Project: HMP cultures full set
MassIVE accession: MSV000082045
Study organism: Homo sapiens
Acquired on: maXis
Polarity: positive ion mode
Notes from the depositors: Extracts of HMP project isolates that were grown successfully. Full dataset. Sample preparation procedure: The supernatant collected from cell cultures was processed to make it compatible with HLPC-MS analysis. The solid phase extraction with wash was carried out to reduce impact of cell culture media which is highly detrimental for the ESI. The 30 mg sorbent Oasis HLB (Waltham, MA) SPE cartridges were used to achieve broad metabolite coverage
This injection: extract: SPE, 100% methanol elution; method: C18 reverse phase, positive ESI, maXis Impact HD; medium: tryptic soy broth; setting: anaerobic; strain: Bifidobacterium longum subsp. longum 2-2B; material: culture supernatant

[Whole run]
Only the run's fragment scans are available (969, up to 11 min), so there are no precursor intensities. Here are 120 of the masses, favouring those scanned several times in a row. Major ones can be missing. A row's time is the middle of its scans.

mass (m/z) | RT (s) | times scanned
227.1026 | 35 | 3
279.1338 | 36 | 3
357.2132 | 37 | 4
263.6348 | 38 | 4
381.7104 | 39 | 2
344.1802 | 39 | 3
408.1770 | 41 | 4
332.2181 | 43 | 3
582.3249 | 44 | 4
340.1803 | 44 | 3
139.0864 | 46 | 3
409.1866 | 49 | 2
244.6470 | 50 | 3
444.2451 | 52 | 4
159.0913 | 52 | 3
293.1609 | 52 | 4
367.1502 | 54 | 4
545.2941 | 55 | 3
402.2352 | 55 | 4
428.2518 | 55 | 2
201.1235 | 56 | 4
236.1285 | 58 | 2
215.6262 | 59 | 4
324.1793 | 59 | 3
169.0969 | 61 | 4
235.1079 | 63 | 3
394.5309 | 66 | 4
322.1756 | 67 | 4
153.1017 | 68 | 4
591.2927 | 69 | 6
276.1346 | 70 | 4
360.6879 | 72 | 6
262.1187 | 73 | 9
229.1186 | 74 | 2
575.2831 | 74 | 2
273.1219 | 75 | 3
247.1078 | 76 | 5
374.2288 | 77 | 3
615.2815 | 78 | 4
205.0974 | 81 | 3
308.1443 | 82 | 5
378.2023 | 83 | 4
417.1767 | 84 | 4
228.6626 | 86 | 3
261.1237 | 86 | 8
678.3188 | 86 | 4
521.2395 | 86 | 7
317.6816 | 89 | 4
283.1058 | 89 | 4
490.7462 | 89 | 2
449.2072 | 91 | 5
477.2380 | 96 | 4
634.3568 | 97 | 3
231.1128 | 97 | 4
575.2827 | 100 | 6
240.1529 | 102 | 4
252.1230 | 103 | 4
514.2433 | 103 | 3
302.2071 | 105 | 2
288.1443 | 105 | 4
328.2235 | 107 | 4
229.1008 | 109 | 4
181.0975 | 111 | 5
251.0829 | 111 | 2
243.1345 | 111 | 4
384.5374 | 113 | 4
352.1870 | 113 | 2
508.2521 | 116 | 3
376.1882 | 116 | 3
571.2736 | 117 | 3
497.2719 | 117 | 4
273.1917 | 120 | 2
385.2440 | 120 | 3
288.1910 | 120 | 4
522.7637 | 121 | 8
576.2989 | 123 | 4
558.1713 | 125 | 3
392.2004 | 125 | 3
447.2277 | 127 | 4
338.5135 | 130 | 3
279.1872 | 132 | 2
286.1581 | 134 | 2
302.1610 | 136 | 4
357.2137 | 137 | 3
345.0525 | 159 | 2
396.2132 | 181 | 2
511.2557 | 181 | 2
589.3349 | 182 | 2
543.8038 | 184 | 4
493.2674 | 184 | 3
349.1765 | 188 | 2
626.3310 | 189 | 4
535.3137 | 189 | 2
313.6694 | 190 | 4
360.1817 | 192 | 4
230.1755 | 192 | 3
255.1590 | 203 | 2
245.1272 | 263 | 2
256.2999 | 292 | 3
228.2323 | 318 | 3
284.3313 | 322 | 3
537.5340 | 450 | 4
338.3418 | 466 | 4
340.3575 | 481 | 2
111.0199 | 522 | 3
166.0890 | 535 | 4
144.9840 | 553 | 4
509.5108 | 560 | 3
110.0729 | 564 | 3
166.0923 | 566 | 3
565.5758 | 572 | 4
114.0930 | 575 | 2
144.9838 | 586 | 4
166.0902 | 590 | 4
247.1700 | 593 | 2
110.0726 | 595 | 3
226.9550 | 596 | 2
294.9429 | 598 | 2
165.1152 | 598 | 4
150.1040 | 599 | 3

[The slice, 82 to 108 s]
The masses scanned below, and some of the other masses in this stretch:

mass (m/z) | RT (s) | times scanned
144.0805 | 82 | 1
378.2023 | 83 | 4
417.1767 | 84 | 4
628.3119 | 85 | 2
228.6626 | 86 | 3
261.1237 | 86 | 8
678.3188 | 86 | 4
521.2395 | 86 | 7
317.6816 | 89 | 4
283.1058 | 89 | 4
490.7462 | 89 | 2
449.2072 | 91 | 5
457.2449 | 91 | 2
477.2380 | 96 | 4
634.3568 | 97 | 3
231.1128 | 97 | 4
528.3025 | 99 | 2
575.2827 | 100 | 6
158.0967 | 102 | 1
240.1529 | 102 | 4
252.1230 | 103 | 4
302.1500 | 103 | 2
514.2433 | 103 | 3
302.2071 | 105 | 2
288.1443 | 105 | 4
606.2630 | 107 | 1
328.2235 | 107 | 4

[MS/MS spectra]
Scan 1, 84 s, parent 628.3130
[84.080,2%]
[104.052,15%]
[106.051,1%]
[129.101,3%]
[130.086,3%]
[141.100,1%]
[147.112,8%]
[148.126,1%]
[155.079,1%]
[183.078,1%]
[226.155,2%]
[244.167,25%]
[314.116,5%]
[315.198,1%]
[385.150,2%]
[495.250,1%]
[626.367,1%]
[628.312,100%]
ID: Ion C27H46N7O8S+, likely [M+H]+ of C27H45N7O8S; structure open. (p = 0.94). Likely class: Polypeptides.
Candidates for C27H45N7O8S [M+H]+, with the chance of each: CSCCC(NC(=O)C(C)NC(=O)C1CCC(=O)N1)C(=O)NC(C)C(=O)N1CCCC1C(=O)NC(CCCCN)C(=O)O (in silico) 20%; something else 80%
Annotated peaks: 84.080 C5H10N+; 104.052 C4H10NS+; 106.051 C3H8NO3+; 129.101 C6H13N2O+; 130.086 C6H12NO2+; 147.112 C6H15N2O2+; 226.155 C11H20N3O2+; 628.312 precursor

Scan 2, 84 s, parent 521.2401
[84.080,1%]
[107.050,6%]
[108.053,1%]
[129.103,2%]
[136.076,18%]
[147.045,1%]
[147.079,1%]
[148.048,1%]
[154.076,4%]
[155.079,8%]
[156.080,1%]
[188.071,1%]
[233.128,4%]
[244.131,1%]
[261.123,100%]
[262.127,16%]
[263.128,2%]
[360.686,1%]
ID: Ion formula C28H33N4O6+; adduct and structure open. (p = 1.00). Likely class: Carboxylic acids and derivatives.
Annotated peaks: 107.050 C7H7O+; 136.076 C8H10NO+; 233.128 C13H17N2O2+; 261.123 C14H17N2O3+

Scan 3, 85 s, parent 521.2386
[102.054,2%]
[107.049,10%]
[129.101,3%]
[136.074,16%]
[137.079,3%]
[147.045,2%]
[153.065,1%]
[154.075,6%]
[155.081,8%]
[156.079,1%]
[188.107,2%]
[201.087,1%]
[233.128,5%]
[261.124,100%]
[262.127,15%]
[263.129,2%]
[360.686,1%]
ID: Ion formula C28H33N4O6+; adduct and structure open. (p = 1.00). Likely class: Carboxylic acids and derivatives.
Annotated peaks: 107.049 C7H7O+; 136.074 C8H10NO+; 155.081 C7H11N2O2+; 233.128 C13H17N2O2+; 261.124 C14H17N2O3+

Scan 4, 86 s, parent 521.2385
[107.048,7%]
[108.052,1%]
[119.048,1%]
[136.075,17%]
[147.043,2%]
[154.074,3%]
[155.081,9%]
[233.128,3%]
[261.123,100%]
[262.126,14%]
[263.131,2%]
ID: Ion formula C28H33N4O6+; adduct and structure open. (p = 1.00). Likely class: Carboxylic acids and derivatives.
Annotated peaks: 107.048 C7H7O+; 136.075 C8H10NO+; 155.081 C7H11N2O2+; 261.123 C14H17N2O3+

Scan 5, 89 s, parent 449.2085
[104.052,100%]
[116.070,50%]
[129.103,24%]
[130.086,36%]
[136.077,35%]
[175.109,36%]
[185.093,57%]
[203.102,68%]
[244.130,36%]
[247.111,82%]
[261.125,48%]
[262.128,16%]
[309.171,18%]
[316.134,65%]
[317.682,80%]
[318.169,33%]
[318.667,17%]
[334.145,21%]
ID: Ion C18H33N4O7S+, likely [M+H]+ of C18H32N4O7S; structure open. (p = 0.92). Likely class: Carboxylic acids and derivatives.
Candidates for C18H32N4O7S [M+H]+, with the chance of each: CSCCC(NC(=O)C(NC(=O)C(N)C(C)O)C(C)O)C(=O)N1CCCC1C(=O)O 47%; something else 53%
Annotated peaks: 104.052 C4H10NS+; 116.070 C5H10NO2+; 129.103 C6H13N2O+; 130.086 C6H12NO2+; 175.109 C10H13N3+•; 185.093 C11H11N3+•; 203.102 C8H15N2O4+; 244.130 C10H18N3O4+; 247.111 C10H19N2O3S+; 261.125 C11H21N2O3S+ (loss of C7H12N2O4)

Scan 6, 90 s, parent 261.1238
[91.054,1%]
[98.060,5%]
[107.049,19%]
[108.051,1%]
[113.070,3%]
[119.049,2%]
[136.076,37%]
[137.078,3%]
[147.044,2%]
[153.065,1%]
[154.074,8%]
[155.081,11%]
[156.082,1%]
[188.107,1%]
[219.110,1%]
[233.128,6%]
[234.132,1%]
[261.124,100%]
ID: Neutral formula C14H16N2O3 ([M+H]+); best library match cyclo(tyrosyl-prolyl), SMILES O=C1C(Cc2ccc(O)cc2)N=C(O)C2CCCN12.
Annotated peaks: 91.054 C7H7+ benzyl/tropylium; 98.060 C5H8NO+ (loss of C9H9NO2); 107.049 C7H7O+ hydroxybenzyl; 113.070 C5H9N2O+ (loss of C9H8O2); 119.049 C8H7O+ (loss of C6H10N2O2); 136.076 C8H10NO+ tyrosine immonium; 147.044 C9H7O2+ (loss of C5H10N2O); 153.065 C7H9N2O2+ from *C1N=C(O)C2CCCN2C1=O; 154.074 C7H10N2O2+•; 155.081 C7H11N2O2+ from *C1N=C(O)C2CCCN2C1=O; 188.107 C12H14NO+ (loss of C2H3NO2); 233.128 C13H17N2O2+ (loss of CO); 261.124 precursor

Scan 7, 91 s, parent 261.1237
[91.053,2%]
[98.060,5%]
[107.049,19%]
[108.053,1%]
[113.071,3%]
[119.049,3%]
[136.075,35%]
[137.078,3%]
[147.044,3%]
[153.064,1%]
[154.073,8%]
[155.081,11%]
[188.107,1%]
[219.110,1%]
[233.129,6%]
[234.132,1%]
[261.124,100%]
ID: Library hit: cyclo(tyrosyl-prolyl); C14H16N2O3; [M+H]+; O=C1C(Cc2ccc(O)cc2)N=C(O)C2CCCN12. A positional isomer or stereoisomer could give the same spectrum. Compound class: Organic acids and derivatives / Carboxylic acids and derivatives.
Annotated peaks: 91.053 C7H7+ benzyl/tropylium; 98.060 C5H8NO+ (loss of C9H9NO2); 107.049 C7H7O+ hydroxybenzyl; 113.071 C5H9N2O+ (loss of C9H8O2); 119.049 C8H7O+ (loss of C6H10N2O2); 136.075 C8H10NO+ tyrosine immonium; 147.044 C9H7O2+ (loss of C5H10N2O); 154.073 C7H10N2O2+•; 155.081 C7H11N2O2+ from *C1N=C(O)C2CCCN2C1=O; 188.107 C12H14NO+ (loss of C2H3NO2); 233.129 C13H17N2O2+ (loss of CO); 261.124 precursor

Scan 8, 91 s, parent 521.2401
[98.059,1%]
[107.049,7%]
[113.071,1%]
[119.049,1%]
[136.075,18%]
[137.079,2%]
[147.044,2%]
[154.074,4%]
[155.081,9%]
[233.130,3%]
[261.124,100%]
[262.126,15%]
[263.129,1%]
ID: Elutes with scan 6, and together they fit one molecule, C14H16N2O3, as [M+H]+ there and [2M+H]+ here. The ion is then C28H33N4O6+.
Annotated peaks: 107.049 C7H7O+; 136.075 C8H10NO+; 155.081 C7H11N2O2+; 261.124 C14H17N2O3+

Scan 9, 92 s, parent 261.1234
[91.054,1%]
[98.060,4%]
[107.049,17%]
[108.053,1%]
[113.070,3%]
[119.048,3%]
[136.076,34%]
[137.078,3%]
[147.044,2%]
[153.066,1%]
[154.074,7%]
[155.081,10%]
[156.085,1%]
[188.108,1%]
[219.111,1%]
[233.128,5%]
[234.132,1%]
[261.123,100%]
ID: Formula C14H16N2O3, ion [M+H]+. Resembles cyclo(tyrosyl-prolyl) (O=C1C(Cc2ccc(O)cc2)N=C(O)C2CCCN12) but not peak for peak; possibly an isomer.
Annotated peaks: 91.054 C7H7+ (loss of C7H10N2O3); 98.060 C5H8NO+ (loss of C9H9NO2); 107.049 C7H7O+ (loss of C7H10N2O2); 113.070 C5H9N2O+ (loss of C9H8O2); 119.048 C8H7O+ (loss of C6H10N2O2); 136.076 C8H10NO+ (loss of C6H7NO2); 147.044 C9H7O2+ (loss of C5H10N2O); 153.066 C7H9N2O2+ (loss of C7H8O); 154.074 C7H10N2O2+•; 155.081 C7H11N2O2+ (loss of C7H6O); 233.128 C13H17N2O2+ (loss of CO); 261.123 precursor

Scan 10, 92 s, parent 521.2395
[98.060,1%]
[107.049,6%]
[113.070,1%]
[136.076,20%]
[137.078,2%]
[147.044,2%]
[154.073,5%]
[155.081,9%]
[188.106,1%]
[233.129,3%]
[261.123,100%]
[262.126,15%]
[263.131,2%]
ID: Elutes with scan 6, and together they fit one molecule, C14H16N2O3, as [M+H]+ there and [2M+H]+ here. So this ion is probably C28H33N4O6+.
Annotated peaks: 107.049 C7H7O+; 136.076 C8H10NO+; 155.081 C7H11N2O2+; 261.123 C14H17N2O3+

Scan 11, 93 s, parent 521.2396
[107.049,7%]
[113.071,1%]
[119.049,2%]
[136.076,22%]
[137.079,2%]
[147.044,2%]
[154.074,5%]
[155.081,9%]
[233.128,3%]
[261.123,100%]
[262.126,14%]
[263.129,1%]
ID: Elutes with scan 6, and the two masses fit one molecule, C14H16N2O3, as [M+H]+ there and [2M+H]+ here. That would make the ion C28H33N4O6+.
Annotated peaks: 107.049 C7H7O+; 136.076 C8H10NO+; 155.081 C7H11N2O2+; 261.123 C14H17N2O3+

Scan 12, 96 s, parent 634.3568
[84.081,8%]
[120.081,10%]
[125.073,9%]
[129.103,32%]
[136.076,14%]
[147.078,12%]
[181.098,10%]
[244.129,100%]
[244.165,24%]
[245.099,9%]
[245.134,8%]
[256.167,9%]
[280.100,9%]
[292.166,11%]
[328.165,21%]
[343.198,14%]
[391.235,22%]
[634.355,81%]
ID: Ion C30H48N7O8+, likely [M+H]+ of C30H47N7O8; structure open. (p = 0.93).
Candidates for C30H47N7O8 [M+H]+, with the chance of each: CC(C)C(NC(=O)C(CCCCN)NC(=O)C(N)Cc1ccc(O)cc1)C(=O)N1CCCC1C(=O)NC(CCC(N)=O)C(=O)O (in silico) 21%; CC(C)C(NC(=O)C(Cc1ccc(O)cc1)NC(=O)C(N)CCCCN)C(=O)N1CCCC1C(=O)NC(CCC(N)=O)C(=O)O (in silico) 4%; something else 75%
Annotated peaks: 84.081 C5H10N+; 120.081 C8H10N+; 129.103 C6H13N2O+; 136.076 C8H10NO+; 147.078 C8H9N3+•; 244.165 C11H22N3O3+; 292.166 C15H22N3O3+; 328.165 C18H22N3O3+; 634.355 precursor

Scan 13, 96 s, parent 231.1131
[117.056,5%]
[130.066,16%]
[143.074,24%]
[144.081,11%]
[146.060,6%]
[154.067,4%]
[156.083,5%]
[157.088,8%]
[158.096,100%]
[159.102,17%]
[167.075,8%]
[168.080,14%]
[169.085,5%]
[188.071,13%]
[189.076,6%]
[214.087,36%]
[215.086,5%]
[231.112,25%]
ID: Level 3: C13H14N2O2 | [M+H]+ | Tetrahydroharman-3-carboxylic acid or isomer | CC1NC(C(=O)O)Cc2c1[nH]c1ccccc21.
Annotated peaks: 130.066 C9H8N+ (loss of C4H7NO2); 143.074 C10H9N+•; 144.081 C10H10N+ (loss of C3H5NO2); 146.060 C9H8NO+ (loss of C4H7NO); 158.096 C11H12N+ (loss of C2H3NO2); 168.080 C12H10N+ (loss of CH5NO2); 188.071 C11H10NO2+ (loss of C2H5N); 214.087 C13H12NO2+ (loss of NH3); 231.112 precursor

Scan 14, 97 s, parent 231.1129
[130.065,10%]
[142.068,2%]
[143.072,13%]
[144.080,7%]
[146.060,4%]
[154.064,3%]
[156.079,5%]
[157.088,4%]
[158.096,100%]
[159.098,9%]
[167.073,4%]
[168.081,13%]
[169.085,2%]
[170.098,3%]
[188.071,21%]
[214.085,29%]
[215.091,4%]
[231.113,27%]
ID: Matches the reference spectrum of Tetrahydroharman-3-carboxylic acid. Formula C13H14N2O2, ion [M+H]+, structure CC1NC(C(=O)O)Cc2c1[nH]c1ccccc21. Stereochemistry is not determined.
Annotated peaks: 130.065 C9H8N+ indolylmethyl (quinolinium); 143.072 C10H9N+•; 144.080 C10H10N+ (loss of C3H5NO2); 146.060 C9H8NO+ (loss of C4H7NO); 154.064 C11H8N+ (loss of C2H7NO2); 158.096 C11H12N+ (loss of C2H3NO2); 168.081 C12H10N+ (loss of CH5NO2); 188.071 C11H10NO2+ (loss of C2H5N); 214.085 C13H12NO2+ (loss of NH3); 231.113 precursor

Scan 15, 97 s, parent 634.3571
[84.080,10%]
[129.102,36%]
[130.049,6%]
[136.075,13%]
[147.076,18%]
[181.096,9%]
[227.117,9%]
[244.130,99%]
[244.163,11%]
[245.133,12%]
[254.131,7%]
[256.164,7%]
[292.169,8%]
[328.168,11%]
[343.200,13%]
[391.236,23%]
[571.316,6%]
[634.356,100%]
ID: Ion C30H48N7O8+, likely [M+H]+ of C30H47N7O8; structure open. (p = 0.94). Likely class: Carboxylic acids and derivatives.
Candidates for C30H47N7O8 [M+H]+, with the chance of each: CC(C)C(NC(=O)C(CCCCN)NC(=O)C(N)Cc1ccc(O)cc1)C(=O)N1CCCC1C(=O)NC(CCC(N)=O)C(=O)O (in silico) 21%; CC(C)C(NC(=O)C(Cc1ccc(O)cc1)NC(=O)C(N)CCCCN)C(=O)N1CCCC1C(=O)NC(CCC(N)=O)C(=O)O (in silico) 4%; something else 75%
Annotated peaks: 84.080 C5H10N+; 129.102 C6H13N2O+; 130.049 C5H8NO3+; 136.075 C8H10NO+; 147.076 C5H11N2O3+; 181.096 C9H13N2O2+; 227.117 C14H15N2O+; 256.164 C12H22N3O3+; 292.169 C20H22NO+; 343.200 C20H27N2O3+; 391.236 C25H31N2O2+; 634.356 precursor

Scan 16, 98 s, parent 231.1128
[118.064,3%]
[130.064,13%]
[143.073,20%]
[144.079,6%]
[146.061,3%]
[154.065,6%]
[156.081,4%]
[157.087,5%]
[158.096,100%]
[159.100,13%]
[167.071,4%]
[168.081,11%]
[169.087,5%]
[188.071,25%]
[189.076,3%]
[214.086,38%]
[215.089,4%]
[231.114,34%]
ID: Tetrahydroharman-3-carboxylic acid, C13H14N2O2, [M+H]+, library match (level 2). SMILES CC1NC(C(=O)O)Cc2c1[nH]c1ccccc21.
Annotated peaks: 118.064 C8H8N+ (loss of C5H7NO2); 130.064 C9H8N+ indolylmethyl (quinolinium); 143.073 C10H9N+•; 154.065 C11H8N+ (loss of C2H7NO2); 156.081 C11H10N+ (loss of C2H5NO2); 158.096 C11H12N+ (loss of C2H3NO2); 168.081 C12H10N+ (loss of CH5NO2); 188.071 C11H10NO2+ (loss of C2H5N); 214.086 C13H12NO2+ (loss of NH3); 231.114 precursor

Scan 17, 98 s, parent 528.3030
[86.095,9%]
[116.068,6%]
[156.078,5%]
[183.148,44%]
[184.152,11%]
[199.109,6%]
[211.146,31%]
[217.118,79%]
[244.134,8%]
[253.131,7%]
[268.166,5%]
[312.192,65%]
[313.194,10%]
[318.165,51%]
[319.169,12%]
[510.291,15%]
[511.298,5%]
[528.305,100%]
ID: Ion C24H42N5O8+, likely [M+H]+ of C24H41N5O8; structure open. (p = 0.98).
Candidates for C24H41N5O8 [M+H]+, with the chance of each: CCC(C)C(NC(=O)C1CCCN1)C(=O)NC(C(=O)N1CCCC1C(=O)NC(C(=O)O)C(C)O)C(C)O (in silico) 8%; CC(C)CC(NC(=O)C1CCCN1)C(=O)NC(C(=O)N1CCCC1C(=O)NC(C(=O)O)C(C)O)C(C)O (in silico) 5%; something else 87%
Annotated peaks: 183.148 C10H19N2O+; 217.118 C9H17N2O4+; 244.134 C15H18NO2+; 318.165 C13H24N3O6+; 510.291 C24H40N5O7+ (loss of H2O); 528.305 precursor

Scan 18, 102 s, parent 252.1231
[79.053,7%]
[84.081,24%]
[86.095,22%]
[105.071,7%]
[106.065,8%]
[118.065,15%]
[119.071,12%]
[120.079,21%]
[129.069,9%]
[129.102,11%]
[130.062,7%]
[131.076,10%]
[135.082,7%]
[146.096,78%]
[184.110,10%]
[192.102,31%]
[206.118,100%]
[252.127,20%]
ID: Ion C13H18NO4+, likely [M+H]+ of C13H17NO4; structure open. (p = 0.96). Likely class: Carboxylic acids and derivatives.
Annotated peaks: 79.053 C6H7+ (loss of C7H11NO4); 84.081 C5H10N+ (loss of C8H8O4); 106.065 C7H8N+ (loss of C6H10O4); 118.065 C8H8N+ (loss of C5H10O4); 129.069 C10H9+ (loss of C3H9NO4); 146.096 C10H12N+ (loss of C3H6O4); 192.102 C11H14NO2+ (loss of C2H4O2); 206.118 C12H16NO2+ (loss of CH2O2)

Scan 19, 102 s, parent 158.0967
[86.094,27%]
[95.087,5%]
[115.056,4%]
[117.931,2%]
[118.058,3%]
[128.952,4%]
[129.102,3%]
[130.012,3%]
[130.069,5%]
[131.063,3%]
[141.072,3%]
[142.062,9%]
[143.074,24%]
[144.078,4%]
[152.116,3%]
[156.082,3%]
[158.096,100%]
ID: Ion formula C11H12N+; adduct and structure open. A better scan would help confirm this.

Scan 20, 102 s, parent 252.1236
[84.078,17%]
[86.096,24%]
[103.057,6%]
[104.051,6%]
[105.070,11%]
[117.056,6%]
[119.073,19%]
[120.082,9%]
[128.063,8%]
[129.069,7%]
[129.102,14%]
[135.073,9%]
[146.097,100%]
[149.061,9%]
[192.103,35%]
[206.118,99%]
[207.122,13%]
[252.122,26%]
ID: Ion C13H18NO4+, likely [M+H]+ of C13H17NO4; structure open. (p = 0.96). Likely class: Carboxylic acids and derivatives.
Annotated peaks: 86.096 C5H12N+ (loss of C8H6O4); 105.070 C8H9+ (loss of C5H9NO4); 119.073 C8H9N+•; 129.069 C10H9+ (loss of C3H9NO4); 146.097 C10H12N+ (loss of C3H6O4); 192.103 C11H14NO2+ (loss of C2H4O2); 206.118 C12H16NO2+ (loss of CH2O2); 252.122 precursor

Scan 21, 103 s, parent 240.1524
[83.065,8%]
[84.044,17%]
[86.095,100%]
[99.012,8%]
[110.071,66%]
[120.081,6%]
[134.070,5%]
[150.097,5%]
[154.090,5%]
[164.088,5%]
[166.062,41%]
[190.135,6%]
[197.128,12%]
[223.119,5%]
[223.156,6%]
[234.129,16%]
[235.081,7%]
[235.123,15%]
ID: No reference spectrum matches. Formula: undetermined. Small ions: 120.081 C8H10N+, 86.095 C5H12N+.

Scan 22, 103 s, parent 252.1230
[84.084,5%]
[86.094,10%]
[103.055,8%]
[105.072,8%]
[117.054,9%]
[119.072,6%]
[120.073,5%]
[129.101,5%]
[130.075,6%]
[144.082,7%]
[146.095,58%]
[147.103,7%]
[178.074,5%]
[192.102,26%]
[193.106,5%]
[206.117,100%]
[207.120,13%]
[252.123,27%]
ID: Ion C13H18NO4+, likely [M+H]+ of C13H17NO4; structure open. (p = 0.92). Likely class: Carboxylic acids and derivatives.
Candidates for C13H17NO4 [M+H]+, with the chance of each: COC(=O)C(C)NC(Cc1ccccc1)C(=O)O (in silico) 10%; 1-methyl hydrogen 3-phenyl-2(s),2'(s)-iminodipropionate, COC(=O)C(Cc1ccccc1)NC(C)C(=O)O 8%; CC(CC(=O)O)NC(Cc1ccccc1)C(=O)O (in silico) 4%; something else 78%
Annotated peaks: 103.055 C8H7+ (loss of C5H11NO4); 117.054 C5H9O3+ (loss of C8H9NO); 146.095 C10H12N+ (loss of C3H6O4); 192.102 C11H14NO2+ (loss of C2H4O2); 206.117 C12H16NO2+ (loss of CH2O2); 252.123 precursor

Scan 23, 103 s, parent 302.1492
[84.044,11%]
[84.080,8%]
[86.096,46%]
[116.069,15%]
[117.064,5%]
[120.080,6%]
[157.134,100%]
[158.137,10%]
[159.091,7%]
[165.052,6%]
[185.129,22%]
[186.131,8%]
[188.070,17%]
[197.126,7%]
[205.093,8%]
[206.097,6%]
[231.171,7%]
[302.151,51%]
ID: Ion C16H20N3O3+, likely [M+H]+ of C16H19N3O3; structure open.

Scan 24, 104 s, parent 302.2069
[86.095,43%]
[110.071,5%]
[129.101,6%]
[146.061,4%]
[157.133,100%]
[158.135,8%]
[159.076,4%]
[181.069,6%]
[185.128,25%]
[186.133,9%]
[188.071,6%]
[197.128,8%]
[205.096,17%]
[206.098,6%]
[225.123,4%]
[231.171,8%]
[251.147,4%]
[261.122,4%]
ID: Ion C14H28N3O4+, likely [M+H]+ of C14H27N3O4; structure open. (p = 0.84).
Candidates for C14H27N3O4 [M+H]+, with the chance of each: Ala-Ile-Val, CCC(C)C(NC(=O)C(C)N)C(=O)NC(C(=O)O)C(C)C 20%; Leu-Ala-Val, CC(C)CC(N)C(=O)NC(C)C(=O)NC(C(=O)O)C(C)C 10%; Ala-Leu-Val, CC(C)CC(NC(=O)C(C)N)C(=O)NC(C(=O)O)C(C)C 8%; Ile-Ala-Val, CCC(C)C(N)C(=O)NC(C)C(=O)NC(C(=O)O)C(C)C 7%; something else 55%
Annotated peaks: 86.095 C5H12N+; 110.071 C5H8N3+ (loss of C9H20O4); 129.101 C6H13N2O+ (loss of C8H15NO3); 157.133 C8H17N2O+ (loss of C6H11NO3); 185.128 C9H17N2O2+ (loss of C5H11NO2); 197.128 C10H17N2O2+ (loss of C4H11NO2); 225.123 C11H17N2O3+; 231.171 C11H23N2O3+ (loss of C3H5NO)

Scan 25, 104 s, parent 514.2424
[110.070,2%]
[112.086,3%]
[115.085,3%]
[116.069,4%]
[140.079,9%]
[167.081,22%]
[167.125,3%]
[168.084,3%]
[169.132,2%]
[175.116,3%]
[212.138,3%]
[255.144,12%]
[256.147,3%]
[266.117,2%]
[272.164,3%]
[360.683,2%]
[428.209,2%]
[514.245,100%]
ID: Ion C21H36N7O6S+, likely [M+H]+ of C21H35N7O6S; structure open. A better scan would help confirm this. (p = 0.75).
Annotated peaks: 110.070 C5H8N3+; 112.086 C5H10N3+; 116.069 C5H10NO2+; 167.081 C8H11N2O2+; 169.132 C9H17N2O+; 212.138 C10H18N3O2+; 255.144 C11H19N4O3+; 428.209 C17H30N7O4S+ (loss of C4H6O2); 514.245 precursor

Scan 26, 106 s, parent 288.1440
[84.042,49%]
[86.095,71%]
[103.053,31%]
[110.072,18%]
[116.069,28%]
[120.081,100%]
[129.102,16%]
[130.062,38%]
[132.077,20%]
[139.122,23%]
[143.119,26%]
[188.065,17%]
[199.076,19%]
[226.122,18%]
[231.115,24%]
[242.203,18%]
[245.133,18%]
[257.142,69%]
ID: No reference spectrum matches. Formula: undetermined. Small ions: 143.119 C7H15N2O+, 120.081 C8H10N+, 116.069 C5H10NO2+.

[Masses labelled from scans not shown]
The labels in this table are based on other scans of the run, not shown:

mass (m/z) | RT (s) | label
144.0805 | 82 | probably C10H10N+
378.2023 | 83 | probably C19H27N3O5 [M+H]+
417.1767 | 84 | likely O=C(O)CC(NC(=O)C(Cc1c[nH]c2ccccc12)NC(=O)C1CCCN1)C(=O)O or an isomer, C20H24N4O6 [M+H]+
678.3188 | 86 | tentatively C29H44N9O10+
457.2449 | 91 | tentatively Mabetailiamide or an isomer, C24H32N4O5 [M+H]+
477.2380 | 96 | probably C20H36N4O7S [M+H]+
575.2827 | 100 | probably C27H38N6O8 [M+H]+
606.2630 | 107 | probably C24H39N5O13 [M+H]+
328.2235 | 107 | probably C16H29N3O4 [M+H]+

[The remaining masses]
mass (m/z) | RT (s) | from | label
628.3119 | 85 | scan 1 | probably C27H45N7O8S [M+H]+
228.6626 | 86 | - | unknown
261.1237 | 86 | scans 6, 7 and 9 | putatively cyclo(tyrosyl-prolyl), C14H16N2O3 [M+H]+
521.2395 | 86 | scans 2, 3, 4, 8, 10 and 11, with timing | probably [2M+H]+ of the molecule that gives 261.1237 (putatively cyclo(tyrosyl-prolyl))
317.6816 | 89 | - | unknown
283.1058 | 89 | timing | probably [M+Na]+ of the molecule that gives 261.1237 (putatively cyclo(tyrosyl-prolyl))
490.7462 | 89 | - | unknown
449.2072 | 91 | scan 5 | probably C18H32N4O7S [M+H]+
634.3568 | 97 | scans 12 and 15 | probably C30H47N7O8 [M+H]+
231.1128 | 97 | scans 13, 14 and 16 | putatively Tetrahydroharman-3-carboxylic acid, C13H14N2O2 [M+H]+
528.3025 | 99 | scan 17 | probably C24H41N5O8 [M+H]+
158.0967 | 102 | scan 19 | probably C11H12N+
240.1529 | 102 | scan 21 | unknown
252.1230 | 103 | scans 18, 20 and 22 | probably C13H17NO4 [M+H]+
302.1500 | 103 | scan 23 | probably C16H19N3O3 [M+H]+
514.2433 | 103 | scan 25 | probably C21H35N7O6S [M+H]+
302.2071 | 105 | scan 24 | probably C14H27N3O4 [M+H]+
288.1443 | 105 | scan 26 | unknown

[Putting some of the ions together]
- At 86 s, 3 masses probably come from one molecule, putatively cyclo(tyrosyl-prolyl) (C14H16N2O3): 261.1237 [M+H]+, 283.1058 [M+Na]+ and 521.2395 [2M+H]+.